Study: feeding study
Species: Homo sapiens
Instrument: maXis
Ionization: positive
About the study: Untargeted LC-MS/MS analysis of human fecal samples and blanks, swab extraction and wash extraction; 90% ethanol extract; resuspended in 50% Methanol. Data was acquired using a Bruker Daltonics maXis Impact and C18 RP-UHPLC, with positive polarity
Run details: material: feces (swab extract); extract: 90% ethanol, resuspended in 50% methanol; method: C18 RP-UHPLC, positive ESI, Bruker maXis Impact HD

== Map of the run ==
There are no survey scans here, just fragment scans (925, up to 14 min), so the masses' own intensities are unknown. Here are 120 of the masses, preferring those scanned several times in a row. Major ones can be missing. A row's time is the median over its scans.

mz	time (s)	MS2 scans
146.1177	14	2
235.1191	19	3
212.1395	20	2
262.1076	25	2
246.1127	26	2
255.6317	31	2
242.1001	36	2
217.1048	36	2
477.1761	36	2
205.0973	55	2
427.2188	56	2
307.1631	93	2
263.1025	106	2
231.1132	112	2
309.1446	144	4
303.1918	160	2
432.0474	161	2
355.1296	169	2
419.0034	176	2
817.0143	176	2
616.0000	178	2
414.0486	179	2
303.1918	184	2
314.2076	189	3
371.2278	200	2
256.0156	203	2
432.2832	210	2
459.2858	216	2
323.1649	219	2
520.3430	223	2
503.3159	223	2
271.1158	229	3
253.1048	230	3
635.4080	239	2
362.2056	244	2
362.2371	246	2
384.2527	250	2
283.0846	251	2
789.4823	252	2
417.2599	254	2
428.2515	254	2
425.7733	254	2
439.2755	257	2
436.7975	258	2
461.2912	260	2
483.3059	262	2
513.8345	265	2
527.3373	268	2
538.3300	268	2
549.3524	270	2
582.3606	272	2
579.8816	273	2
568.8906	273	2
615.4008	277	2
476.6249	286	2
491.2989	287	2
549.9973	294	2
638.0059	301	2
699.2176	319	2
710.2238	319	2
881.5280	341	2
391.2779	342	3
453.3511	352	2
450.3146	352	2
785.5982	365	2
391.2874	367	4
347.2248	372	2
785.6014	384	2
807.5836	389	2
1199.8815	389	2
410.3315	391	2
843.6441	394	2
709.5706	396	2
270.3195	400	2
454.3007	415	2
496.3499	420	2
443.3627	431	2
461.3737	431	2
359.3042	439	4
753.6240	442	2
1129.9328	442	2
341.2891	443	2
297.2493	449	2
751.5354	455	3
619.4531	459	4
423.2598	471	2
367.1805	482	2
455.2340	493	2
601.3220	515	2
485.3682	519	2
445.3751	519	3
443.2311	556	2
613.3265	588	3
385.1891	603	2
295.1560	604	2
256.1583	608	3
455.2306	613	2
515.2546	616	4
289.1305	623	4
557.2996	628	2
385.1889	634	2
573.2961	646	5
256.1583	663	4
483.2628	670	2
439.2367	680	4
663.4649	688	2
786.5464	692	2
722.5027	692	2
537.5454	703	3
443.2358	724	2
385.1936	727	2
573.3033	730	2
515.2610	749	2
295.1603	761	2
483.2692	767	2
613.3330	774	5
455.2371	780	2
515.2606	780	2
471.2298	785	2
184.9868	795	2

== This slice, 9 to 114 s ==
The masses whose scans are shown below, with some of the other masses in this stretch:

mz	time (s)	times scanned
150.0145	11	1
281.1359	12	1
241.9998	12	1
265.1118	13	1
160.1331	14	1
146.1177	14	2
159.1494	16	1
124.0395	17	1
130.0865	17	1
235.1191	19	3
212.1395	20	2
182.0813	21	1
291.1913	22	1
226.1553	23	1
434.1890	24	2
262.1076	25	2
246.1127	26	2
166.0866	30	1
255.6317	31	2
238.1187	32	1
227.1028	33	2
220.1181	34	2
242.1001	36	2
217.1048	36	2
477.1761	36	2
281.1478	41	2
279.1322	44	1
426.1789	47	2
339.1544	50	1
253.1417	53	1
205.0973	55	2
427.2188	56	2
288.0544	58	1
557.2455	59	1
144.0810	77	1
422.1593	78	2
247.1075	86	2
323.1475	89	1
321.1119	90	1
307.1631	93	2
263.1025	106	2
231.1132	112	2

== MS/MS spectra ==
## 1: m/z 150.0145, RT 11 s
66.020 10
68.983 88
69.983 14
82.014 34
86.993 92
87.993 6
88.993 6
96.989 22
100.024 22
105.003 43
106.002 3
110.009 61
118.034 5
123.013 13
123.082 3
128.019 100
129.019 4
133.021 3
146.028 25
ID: Reads as magnesium adduct ion (MgC4H7O3Na+).

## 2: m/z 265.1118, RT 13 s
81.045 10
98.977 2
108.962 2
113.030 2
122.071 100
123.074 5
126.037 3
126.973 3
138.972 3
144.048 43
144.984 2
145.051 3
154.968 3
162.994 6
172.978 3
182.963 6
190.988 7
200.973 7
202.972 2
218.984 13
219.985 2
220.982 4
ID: Composition C12H17N4OS+; not identified further. Class: Diazines.
Annotated peaks:
81.045: C4H5N2+ (C8H12N2OS lost)
122.071: C6H8N3+ (C6H9NOS lost)
144.048: C6H10NOS+ (C6H7N3 lost)

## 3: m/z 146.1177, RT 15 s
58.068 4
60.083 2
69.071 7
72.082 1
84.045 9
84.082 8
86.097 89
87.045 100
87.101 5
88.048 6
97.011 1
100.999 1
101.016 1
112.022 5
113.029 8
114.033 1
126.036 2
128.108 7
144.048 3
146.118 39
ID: Composition C7H16NO2+; not identified further.
Annotated peaks:
69.071: C5H9+ (C2H7NO2 lost)
84.045: C4H6NO+
84.082: C5H10N+ (C2H6O2 lost)
86.097: C5H12N+ (C2H4O2 lost)
87.045: C4H7O2+ (C3H9N lost)
128.108: C7H14NO+ (H2O lost)
146.118: C7H16NO2+ precursor

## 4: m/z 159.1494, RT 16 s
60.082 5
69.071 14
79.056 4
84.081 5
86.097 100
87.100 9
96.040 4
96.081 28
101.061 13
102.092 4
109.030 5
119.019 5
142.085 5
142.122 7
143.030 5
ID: Likely formula C8H18N2O ([M+H]+, ion C8H19N2O+).
Annotated peaks:
69.071: C5H9+ (C3H10N2O lost)
84.081: C5H10N+ (C3H9NO lost)
86.097: C5H12N+ (C3H7NO lost)
96.081: C6H10N+
102.092: C5H12NO+ (C3H7N lost)
142.122: C8H16NO+ (NH3 lost)

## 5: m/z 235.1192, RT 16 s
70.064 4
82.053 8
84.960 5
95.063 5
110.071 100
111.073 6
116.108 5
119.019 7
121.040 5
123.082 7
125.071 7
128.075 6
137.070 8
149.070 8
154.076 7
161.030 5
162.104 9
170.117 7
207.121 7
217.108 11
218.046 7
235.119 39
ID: Composition C11H15N4O2+; not identified further. Class: Carboxylic acids and derivatives.
Annotated peaks:
70.064: C4H8N+ (C7H7N3O2 lost)
110.071: C5H8N3+ (C6H7NO2 lost)
121.040: C6H5N2O+ (C5H10N2O lost)
123.082: C8H11O+ (C3H4N4O lost)
125.071: C6H9N2O+ (C5H6N2O lost)
149.070: C8H9N2O+ (C3H6N2O lost)
162.104: C9H12N3+ (C2H3NO2 lost)
217.108: C11H13N4O+ (H2O lost)
235.119: C11H15N4O2+ precursor

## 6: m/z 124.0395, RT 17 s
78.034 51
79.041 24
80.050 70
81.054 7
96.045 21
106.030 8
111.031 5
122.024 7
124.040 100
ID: nicotinic acid, C6H5NO2, [M+H]+, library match (level 2). SMILES O=C(O)c1cccnc1 The isomer Isonicotinic acid (O=C(O)c1ccncc1) fits about as well.
Annotated peaks:
78.034: C5H4N+ (CH2O2 lost)
80.050: C5H6N+ (CO2 lost)
96.045: C5H6NO+ (CO lost)
106.030: C6H4NO+ (H2O lost)
124.040: C6H6NO2+ precursor

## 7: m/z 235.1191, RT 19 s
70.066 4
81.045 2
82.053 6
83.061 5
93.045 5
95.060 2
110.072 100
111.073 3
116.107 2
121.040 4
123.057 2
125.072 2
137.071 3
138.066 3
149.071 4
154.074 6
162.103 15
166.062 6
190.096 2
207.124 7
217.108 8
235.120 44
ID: [M+H]+ of Cyclo(his-pro) (C11H14N4O2); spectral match. O=C1NC(Cc2cnc[nH]2)C(=O)N2CCCC12. (Carboxylic acids and derivatives).
Annotated peaks:
70.066: C4H8N+ (C7H7N3O2 lost)
81.045: C4H5N2+ (C7H10N2O2 lost)
83.061: C4H7N2+ (C7H8N2O2 lost)
93.045: C5H5N2+ (C6H10N2O2 lost)
95.060: C5H7N2+ (C6H8N2O2 lost)
110.072: C5H8N3+ (C6H7NO2 lost)
121.040: C6H5N2O+ (C5H10N2O lost)
125.072: C6H9N2O+ (C5H6N2O lost)
137.071: C7H9N2O+ (C4H6N2O lost)
138.066: C6H8N3O+ (C5H7NO lost)
149.071: C8H9N2O+ (C3H6N2O lost)
162.103: C9H12N3+ (C2H3NO2 lost)
166.062: C7H8N3O2+ (C4H7N lost)
207.124: C10H15N4O+ (CO lost)
217.108: C11H13N4O+ (H2O lost)
235.120: C11H15N4O2+ precursor

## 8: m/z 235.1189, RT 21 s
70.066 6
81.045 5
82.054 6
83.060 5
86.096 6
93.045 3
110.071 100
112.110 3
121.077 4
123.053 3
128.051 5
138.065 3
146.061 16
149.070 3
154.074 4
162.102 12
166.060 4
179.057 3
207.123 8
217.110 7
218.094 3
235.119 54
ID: Composition C11H15N4O2+; not identified further. Class: Carboxylic acids and derivatives.
Annotated peaks:
70.066: C4H8N+ (C7H7N3O2 lost)
81.045: C4H5N2+ (C7H10N2O2 lost)
83.060: C4H7N2+ (C7H8N2O2 lost)
86.096: C5H12N+ (C6H3N3O2 lost)
110.071: C5H8N3+ (C6H7NO2 lost)
128.051: C9H6N+ (C2H9N3O2 lost)
146.061: C9H8NO+ (C2H7N3O lost)
162.102: C9H12N3+ (C2H3NO2 lost)
207.123: C10H15N4O+ (CO lost)
217.110: C11H13N4O+ (H2O lost)
235.119: C11H15N4O2+ precursor

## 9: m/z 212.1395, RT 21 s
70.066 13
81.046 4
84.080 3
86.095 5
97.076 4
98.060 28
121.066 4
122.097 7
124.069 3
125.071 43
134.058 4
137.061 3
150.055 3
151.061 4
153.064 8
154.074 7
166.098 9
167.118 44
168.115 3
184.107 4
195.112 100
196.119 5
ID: Composition C10H18N3O2+; not identified further. Class: Carboxylic acids and derivatives.
Annotated peaks:
70.066: C4H8N+ (C6H10N2O2 lost)
86.095: C5H12N+ (C5H6N2O2 lost)
97.076: C5H9N2+ (C5H9NO2 lost)
98.060: C5H8NO+ (C5H10N2O lost)
122.097: C8H12N+ (C2H6N2O2 lost)
125.071: C6H9N2O+ (C4H9NO lost)
166.098: C8H12N3O+ (C2H6O lost)
167.118: C9H15N2O+ (CH3NO lost)
195.112: C10H15N2O2+ (NH3 lost)
Structure candidates, most likely first:
NCCCC1NC(=O)C2CCCN2C1=O as [M+H]+ (0.21)
3,6-bis(prop-2-enyl)piperazine-2,5-dione, C=CCC1NC(=O)C(CC=C)NC1=O as [M+NH4]+ (0.06)
C=CCC1NC(=O)C2CCCN2C1=O as [M+NH4]+ (0.05)
O=C1C2CCCN2C(=O)C2CCCN12 as [M+NH4]+ (0.03)
not listed (0.65)

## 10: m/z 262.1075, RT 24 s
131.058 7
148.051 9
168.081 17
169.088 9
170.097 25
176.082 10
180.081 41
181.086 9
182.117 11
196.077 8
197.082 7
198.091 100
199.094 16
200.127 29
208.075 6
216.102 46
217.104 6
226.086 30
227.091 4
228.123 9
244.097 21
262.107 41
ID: Likely formula C14H15NO4 ([M+H]+, ion C14H16NO4+).
Annotated peaks:
168.081: C12H10N+ (C2H6O4 lost)
170.097: C12H12N+ (C2H4O4 lost)
180.081: C13H10N+
196.077: C13H10NO+
197.082: C10H13O4+ (C4H3N lost)
198.091: C13H12NO+ (CH2O2 + H2O lost)
208.075: C14H10NO+ (3 H2O lost)
216.102: C13H14NO2+ (CH2O2 lost)
226.086: C14H12NO2+ (2 H2O lost)
244.097: C14H14NO3+ (H2O lost)
262.107: C14H16NO4+ precursor

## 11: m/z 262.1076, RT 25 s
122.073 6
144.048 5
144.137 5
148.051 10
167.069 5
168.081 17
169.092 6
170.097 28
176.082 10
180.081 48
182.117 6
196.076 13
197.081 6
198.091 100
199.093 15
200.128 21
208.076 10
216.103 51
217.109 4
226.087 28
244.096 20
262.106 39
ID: Likely formula C14H15NO4 ([M+H]+, ion C14H16NO4+).
Annotated peaks:
148.051: C9H8O2+•
168.081: C12H10N+ (C2H6O4 lost)
170.097: C12H12N+ (C2H4O4 lost)
180.081: C13H10N+
196.076: C13H10NO+
198.091: C13H12NO+ (CH2O2 + H2O lost)
208.076: C14H10NO+ (3 H2O lost)
216.103: C13H14NO2+ (CH2O2 lost)
226.087: C14H12NO2+ (2 H2O lost)
244.096: C14H14NO3+ (H2O lost)
262.106: C14H16NO4+ precursor

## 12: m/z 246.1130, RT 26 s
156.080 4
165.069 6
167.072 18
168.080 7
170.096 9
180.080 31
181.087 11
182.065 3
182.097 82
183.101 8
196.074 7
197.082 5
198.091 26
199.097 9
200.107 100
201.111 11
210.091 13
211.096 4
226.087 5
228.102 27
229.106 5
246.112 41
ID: Composition C14H16NO3+; not identified further.
Annotated peaks:
165.069: C13H9+
167.072: C9H11O3+ (C5H5N lost)
180.080: C13H10N+
181.087: C10H13O3+ (C4H3N lost)
182.097: C13H12N+ (CH2O2 + H2O lost)
198.091: C13H12NO+ (CH4O2 lost)
200.107: C13H14NO+ (CH2O2 lost)
210.091: C14H12NO+ (2 H2O lost)
228.102: C14H14NO2+ (H2O lost)
246.112: C14H16NO3+ precursor

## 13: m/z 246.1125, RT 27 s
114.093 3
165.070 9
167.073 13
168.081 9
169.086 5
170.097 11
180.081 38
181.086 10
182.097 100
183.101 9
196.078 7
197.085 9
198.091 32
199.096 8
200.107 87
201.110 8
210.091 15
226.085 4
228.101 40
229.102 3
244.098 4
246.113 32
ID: Composition C14H16NO3+; not identified further.
Annotated peaks:
165.070: C13H9+
167.073: C12H9N+•
168.081: C12H10N+ (C2H6O3 lost)
169.086: C9H13O3+ (C5H3N lost)
170.097: C12H12N+ (C2H4O3 lost)
180.081: C13H10N+
182.097: C13H12N+ (CH2O2 + H2O lost)
198.091: C13H12NO+ (CH4O2 lost)
200.107: C13H14NO+ (CH2O2 lost)
210.091: C14H12NO+ (2 H2O lost)
228.101: C14H14NO2+ (H2O lost)
246.113: C14H16NO3+ precursor

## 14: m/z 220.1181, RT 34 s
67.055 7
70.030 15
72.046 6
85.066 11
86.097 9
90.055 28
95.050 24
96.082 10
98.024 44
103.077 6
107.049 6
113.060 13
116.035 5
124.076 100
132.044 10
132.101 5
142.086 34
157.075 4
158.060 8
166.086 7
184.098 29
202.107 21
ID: Level 3: C9H17NO5 | [M+H]+ | pantothenic acid or isomer | CC(C)(CO)C(O)C(=O)NCCC(=O)O. (Organooxygen compounds).
Annotated peaks:
67.055: C5H7+ (C4H11NO5 lost)
70.030: C3H4NO+ (C6H14O4 lost)
85.066: C5H9O+ (C4H9NO4 lost)
86.097: C5H12N+ (C4H6O5 lost)
90.055: C3H8NO2+ (C6H10O3 lost)
95.050: C6H7O+
96.082: C6H10N+ (C3H8O5 lost)
98.024: C4H4NO2+
103.077: C5H11O2+ (C4H7NO3 lost)
113.060: C6H9O2+ (C3H9NO3 lost)
116.035: C4H6NO3+ (C5H12O2 lost)
124.076: C7H10NO+
142.086: C7H12NO2+ (C2H6O3 lost)
184.098: C9H14NO3+ (2 H2O lost)
202.107: C9H16NO4+ (H2O lost)

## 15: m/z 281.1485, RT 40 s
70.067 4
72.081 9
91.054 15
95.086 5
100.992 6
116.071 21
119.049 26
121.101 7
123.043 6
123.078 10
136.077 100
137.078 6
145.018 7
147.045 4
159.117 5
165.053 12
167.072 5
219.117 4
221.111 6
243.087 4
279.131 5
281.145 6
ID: Best ion formula, uncertain: C14H21N2O4+.
Annotated peaks:
72.081: C4H10N+
91.054: C7H7+ (C7H14N2O4 lost)
95.086: C7H11+ (C7H10N2O4 lost)
116.071: C5H10NO2+ (C9H11NO2 lost)
119.049: C8H7O+ (C6H14N2O3 lost)
121.101: C9H13+ (C5H8N2O4 lost)
136.077: C8H10NO+ (C6H11NO3 lost)
147.045: C9H7O2+ (C5H14N2O2 lost)
159.117: C12H15+ (C2H6N2O4 lost)
167.072: C9H11O3+ (C5H10N2O lost)

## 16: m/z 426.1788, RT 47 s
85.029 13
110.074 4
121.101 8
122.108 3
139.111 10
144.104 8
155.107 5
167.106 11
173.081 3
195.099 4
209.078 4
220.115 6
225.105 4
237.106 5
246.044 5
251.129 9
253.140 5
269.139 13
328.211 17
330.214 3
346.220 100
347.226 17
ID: Mass differences fit SO3 to 346.220. Small ions: 121.101 C9H13+, 85.029 C4H5O2+.

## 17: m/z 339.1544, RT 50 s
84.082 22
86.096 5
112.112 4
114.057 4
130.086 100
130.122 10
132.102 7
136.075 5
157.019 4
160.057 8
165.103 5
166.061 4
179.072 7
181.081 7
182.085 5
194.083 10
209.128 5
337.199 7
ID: Likely formula C16H22N2O6 ([M+H]+, ion C16H23N2O6+). Class: Carboxylic acids and derivatives.
Annotated peaks:
84.082: C5H10N+
86.096: C5H12N+
112.112: C7H14N+
130.086: C6H12NO2+
130.122: C7H16NO+
132.102: C6H14NO2+
136.075: C8H10NO+
165.103: C9H13N2O+ (C7H10O5 lost)
179.072: C10H11O3+ (C6H12N2O3 lost)
194.083: C10H12NO3+ (C6H11NO3 lost)
209.128: C11H17N2O2+ (C5H6O4 lost)

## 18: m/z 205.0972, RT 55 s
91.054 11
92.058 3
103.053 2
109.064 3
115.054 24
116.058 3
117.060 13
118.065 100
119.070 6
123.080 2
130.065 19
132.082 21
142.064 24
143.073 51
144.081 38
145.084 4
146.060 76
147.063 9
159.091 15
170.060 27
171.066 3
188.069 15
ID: [M+H]+, C11H12N2O2, NC(Cc1c[nH]c2ccccc12)C(=O)O, Tryptophan [level 2]. Belongs to Indoles and derivatives.
Annotated peaks:
91.054: C7H7+ (C4H6N2O2 lost)
115.054: C9H7+ (C2H6N2O2 lost)
118.065: C8H8N+ (*c1c[nH]c2ccccc12)
130.065: C9H8N+ indolylmethyl (quinolinium)
132.082: C9H10N+ (*Cc1c[nH]c2ccccc12)
142.064: C10H8N+ (CH5NO2 lost)
143.073: C10H9N+•
144.081: C10H10N+ (CH3NO2 lost)
146.060: C9H8NO+ (C2H5NO lost)
159.091: C10H11N2+ tryptophan immonium
170.060: C11H8NO+ (H2O + NH3 lost)

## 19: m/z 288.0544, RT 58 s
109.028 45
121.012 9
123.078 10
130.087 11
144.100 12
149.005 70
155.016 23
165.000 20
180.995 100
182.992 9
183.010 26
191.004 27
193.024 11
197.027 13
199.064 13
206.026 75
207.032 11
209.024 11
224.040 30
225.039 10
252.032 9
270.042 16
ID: Likely formula C11H13NO6S ([M+H]+, ion C11H14NO6S+).
Annotated peaks:
109.028: C6H5O2+ (C5H9NO4S lost)
121.012: C7H5S+ (C4H9NO6 lost)
149.005: C8H5OS+ (C3H9NO5 lost)
155.016: C7H7O2S+ (C4H7NO4 lost)
165.000: C8H5O2S+ (C3H9NO4 lost)
180.995: C8H5O3S+ (C3H9NO3 lost)
183.010: C8H7O3S+ (C3H7NO3 lost)
191.004: C9H5NO2S+•
197.027: C9H9O3S+ (C2H5NO3 lost)
206.026: C10H8NO2S+
224.040: C10H10NO3S+ (CH2O2 + H2O lost)
225.039: C10H9O6+ (CH5NS lost)
252.032: C11H10NO4S+ (2 H2O lost)

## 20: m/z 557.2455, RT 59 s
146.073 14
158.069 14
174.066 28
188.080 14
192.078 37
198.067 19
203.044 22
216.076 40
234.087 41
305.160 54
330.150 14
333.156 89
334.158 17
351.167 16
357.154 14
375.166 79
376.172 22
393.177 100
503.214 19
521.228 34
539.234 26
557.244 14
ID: Mass differences fit H2O to 539.234, 3 H2O to 503.214. Candidate ion formulas, none certain: C24H37N4O11+ 0.17.

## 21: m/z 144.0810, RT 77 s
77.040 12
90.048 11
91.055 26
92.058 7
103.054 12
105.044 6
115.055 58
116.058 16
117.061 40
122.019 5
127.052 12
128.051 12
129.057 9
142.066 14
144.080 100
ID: Composition C10H10N+; not identified further. Class: Indoles and derivatives.
Annotated peaks:
77.040: C6H5+ (C4H5N lost)
90.048: C7H6+•
91.055: C7H7+ (C3H3N lost)
103.054: C8H7+ (C2H3N lost)
115.055: C9H7+ (CH3N lost)
128.051: C9H6N+ (CH4 lost)
129.057: C9H7N+•
144.080: C10H10N+ precursor

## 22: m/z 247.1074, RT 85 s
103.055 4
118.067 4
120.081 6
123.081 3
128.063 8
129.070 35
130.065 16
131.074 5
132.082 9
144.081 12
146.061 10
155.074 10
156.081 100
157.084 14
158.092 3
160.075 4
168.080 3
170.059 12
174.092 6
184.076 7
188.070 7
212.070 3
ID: Likely formula C13H14N2O3 ([M+H]+, ion C13H15N2O3+).
Annotated peaks:
118.067: C8H8N+ (C5H7NO3 lost)
120.081: C8H10N+ (C5H5NO3 lost)
129.070: C10H9+ (C3H6N2O3 lost)
130.065: C9H8N+ (C4H7NO3 lost)
132.082: C9H10N+ (C4H5NO3 lost)
144.081: C10H10N+ (C3H5NO3 lost)
146.061: C9H8NO+ (C4H7NO2 lost)
155.074: C11H9N+•
156.081: C11H10N+ (C2H5NO3 lost)
160.075: C10H10NO+ (C3H5NO2 lost)
170.059: C11H8NO+ (C2H7NO2 lost)
174.092: C11H12NO+ (C2H3NO2 lost)
184.076: C12H10NO+ (CH5NO2 lost)
188.070: C11H10NO2+ (C2H5NO lost)
Structure candidates for C13H14N2O3 [M+H]+, most likely first:
O=C(O)C1Cc2c([nH]c3ccccc23)C(CO)N1 (0.38)
3-(2-acetyl-1H-indol-3-yl)-2-aminopropanoic acid, CC(=O)c1[nH]c2ccccc2c1CC(N)C(=O)O (0.04)
3-(3-acetylindol-3-yl)-2-aminopropanoic acid, CC(=O)C1(CC(N)C(=O)O)C=Nc2ccccc21 (0.03)
not listed (0.55)

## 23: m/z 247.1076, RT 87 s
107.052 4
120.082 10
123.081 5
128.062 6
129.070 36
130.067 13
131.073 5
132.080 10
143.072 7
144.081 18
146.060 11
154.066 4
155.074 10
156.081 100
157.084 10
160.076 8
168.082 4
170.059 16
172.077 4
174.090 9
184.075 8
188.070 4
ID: Likely formula C13H14N2O3 ([M+H]+, ion C13H15N2O3+).
Annotated peaks:
120.082: C8H10N+ (C5H5NO3 lost)
123.081: C8H11O+ (C5H4N2O2 lost)
129.070: C10H9+ (C3H6N2O3 lost)
132.080: C9H10N+ (C4H5NO3 lost)
144.081: C10H10N+ (C3H5NO3 lost)
146.060: C9H8NO+ (C4H7NO2 lost)
155.074: C11H9N+•
156.081: C11H10N+ (C2H5NO3 lost)
160.076: C10H10NO+ (C3H5NO2 lost)
168.082: C12H10N+ (CH5NO3 lost)
174.090: C11H12NO+ (C2H3NO2 lost)
184.075: C12H10NO+ (CH5NO2 lost)
188.070: C11H10NO2+ (C2H5NO lost)
Structure candidates for C13H14N2O3 [M+H]+, most likely first:
O=C(O)C1Cc2c([nH]c3ccccc23)C(CO)N1 (0.38)
3-(2-acetyl-1H-indol-3-yl)-2-aminopropanoic acid, CC(=O)c1[nH]c2ccccc2c1CC(N)C(=O)O (0.04)
3-(3-acetylindol-3-yl)-2-aminopropanoic acid, CC(=O)C1(CC(N)C(=O)O)C=Nc2ccccc21 (0.03)
not listed (0.55)

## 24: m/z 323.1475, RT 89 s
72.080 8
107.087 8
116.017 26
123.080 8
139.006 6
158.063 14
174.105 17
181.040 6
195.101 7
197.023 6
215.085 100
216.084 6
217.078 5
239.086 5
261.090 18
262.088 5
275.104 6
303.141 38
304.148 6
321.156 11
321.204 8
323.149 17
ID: Mass differences fit HF to 303.141. Small ions: 107.087 C8H11+, 72.080 C4H10N+.

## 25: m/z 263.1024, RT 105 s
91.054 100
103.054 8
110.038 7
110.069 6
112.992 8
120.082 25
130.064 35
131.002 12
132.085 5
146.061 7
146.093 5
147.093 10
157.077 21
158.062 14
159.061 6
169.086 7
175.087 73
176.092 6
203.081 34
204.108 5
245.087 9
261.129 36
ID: Tentatively O=C(O)CC1NC(=O)C(Cc2ccccc2)NC1=O or a related isomer (C13H14N2O4, [M+H]+).
Annotated peaks:
91.054: C7H7+ (C6H8N2O4 lost)
103.054: C8H7+ (C5H8N2O4 lost)
120.082: C8H10N+ (C5H5NO4 lost)
130.064: C9H8N+ (C4H7NO4 lost)
146.061: C9H8NO+ (C4H7NO3 lost)
157.077: C10H9N2+ (C3H6O4 lost)
169.086: C9H13O3+ (C4H2N2O lost)
175.087: C10H11N2O+ (C3H4O3 lost)
203.081: C11H11N2O2+ (C2H4O2 lost)

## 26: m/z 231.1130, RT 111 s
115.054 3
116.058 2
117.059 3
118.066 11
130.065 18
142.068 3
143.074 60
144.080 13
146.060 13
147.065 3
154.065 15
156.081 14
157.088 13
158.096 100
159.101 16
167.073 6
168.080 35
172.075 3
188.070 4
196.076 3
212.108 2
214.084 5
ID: C13H14N2O2, seen as [M+H]+. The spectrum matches Tetrahydroharman-3-carboxylic acid, c12c([nH]c3ccccc13)C(C)NC(C(=O)O)C2 (MSI level 2).
Annotated peaks:
118.066: C8H8N+ (C5H7NO2 lost)
130.065: C9H8N+ indolylmethyl (quinolinium)
143.074: C10H9N+•
146.060: C9H8NO+ (C4H7NO lost)
154.065: C11H8N+ (C2H7NO2 lost)
156.081: C11H10N+ (C2H5NO2 lost)
157.088: C11H11N+•
158.096: C11H12N+ (C2H3NO2 lost)
168.080: C12H10N+ (CH5NO2 lost)
188.070: C11H10NO2+ (C2H5N lost)
196.076: C13H10NO+ (H2O + NH3 lost)

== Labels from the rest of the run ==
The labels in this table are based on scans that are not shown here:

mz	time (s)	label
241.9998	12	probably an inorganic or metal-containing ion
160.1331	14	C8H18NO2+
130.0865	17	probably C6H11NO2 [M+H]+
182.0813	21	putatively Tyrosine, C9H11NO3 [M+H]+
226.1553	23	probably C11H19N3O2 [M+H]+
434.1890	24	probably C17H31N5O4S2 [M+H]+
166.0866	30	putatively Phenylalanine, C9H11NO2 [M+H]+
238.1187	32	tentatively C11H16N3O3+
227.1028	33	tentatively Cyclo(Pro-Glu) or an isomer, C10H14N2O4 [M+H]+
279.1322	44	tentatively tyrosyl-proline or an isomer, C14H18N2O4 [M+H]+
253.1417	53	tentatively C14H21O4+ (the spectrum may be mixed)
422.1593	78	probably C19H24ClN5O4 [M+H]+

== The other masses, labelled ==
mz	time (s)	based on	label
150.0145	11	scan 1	probably a magnesium adduct ion
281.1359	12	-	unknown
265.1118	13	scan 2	C12H17N4OS+
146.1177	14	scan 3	C7H16NO2+
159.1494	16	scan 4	probably C8H18N2O [M+H]+
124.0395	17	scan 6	putatively nicotinic acid or an isomer, C6H5NO2 [M+H]+
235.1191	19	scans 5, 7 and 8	putatively Cyclo(his-pro), C11H14N4O2 [M+H]+
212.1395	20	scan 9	C10H18N3O2+
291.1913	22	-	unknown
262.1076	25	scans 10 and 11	probably C14H15NO4 [M+H]+
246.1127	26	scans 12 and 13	C14H16NO3+
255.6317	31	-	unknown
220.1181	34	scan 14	tentatively pantothenic acid or an isomer, C9H17NO5 [M+H]+
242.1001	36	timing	probably [M+Na]+ of the molecule that gives 220.1181 (tentatively pantothenic acid or an isomer)
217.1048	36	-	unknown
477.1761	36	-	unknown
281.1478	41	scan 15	tentatively C14H21N2O4+
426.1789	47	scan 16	unknown
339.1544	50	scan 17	probably C16H22N2O6 [M+H]+
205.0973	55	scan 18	putatively Tryptophan, C11H12N2O2 [M+H]+
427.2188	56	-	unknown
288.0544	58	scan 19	probably C11H13NO6S [M+H]+
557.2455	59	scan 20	unknown
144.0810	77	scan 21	C10H10N+
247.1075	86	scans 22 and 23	probably C13H14N2O3 [M+H]+
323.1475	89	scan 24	unknown
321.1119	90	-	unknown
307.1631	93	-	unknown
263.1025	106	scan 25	tentatively O=C(O)CC1NC(=O)C(Cc2ccccc2)NC1=O or an isomer, C13H14N2O4 [M+H]+
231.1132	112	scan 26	putatively Tetrahydroharman-3-carboxylic acid, C13H14N2O2 [M+H]+

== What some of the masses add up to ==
- At 34 s, 2 masses probably come from one molecule, tentatively pantothenic acid or an isomer (C9H17NO5): 220.1181 [M+H]+ and 242.1001 [M+Na]+.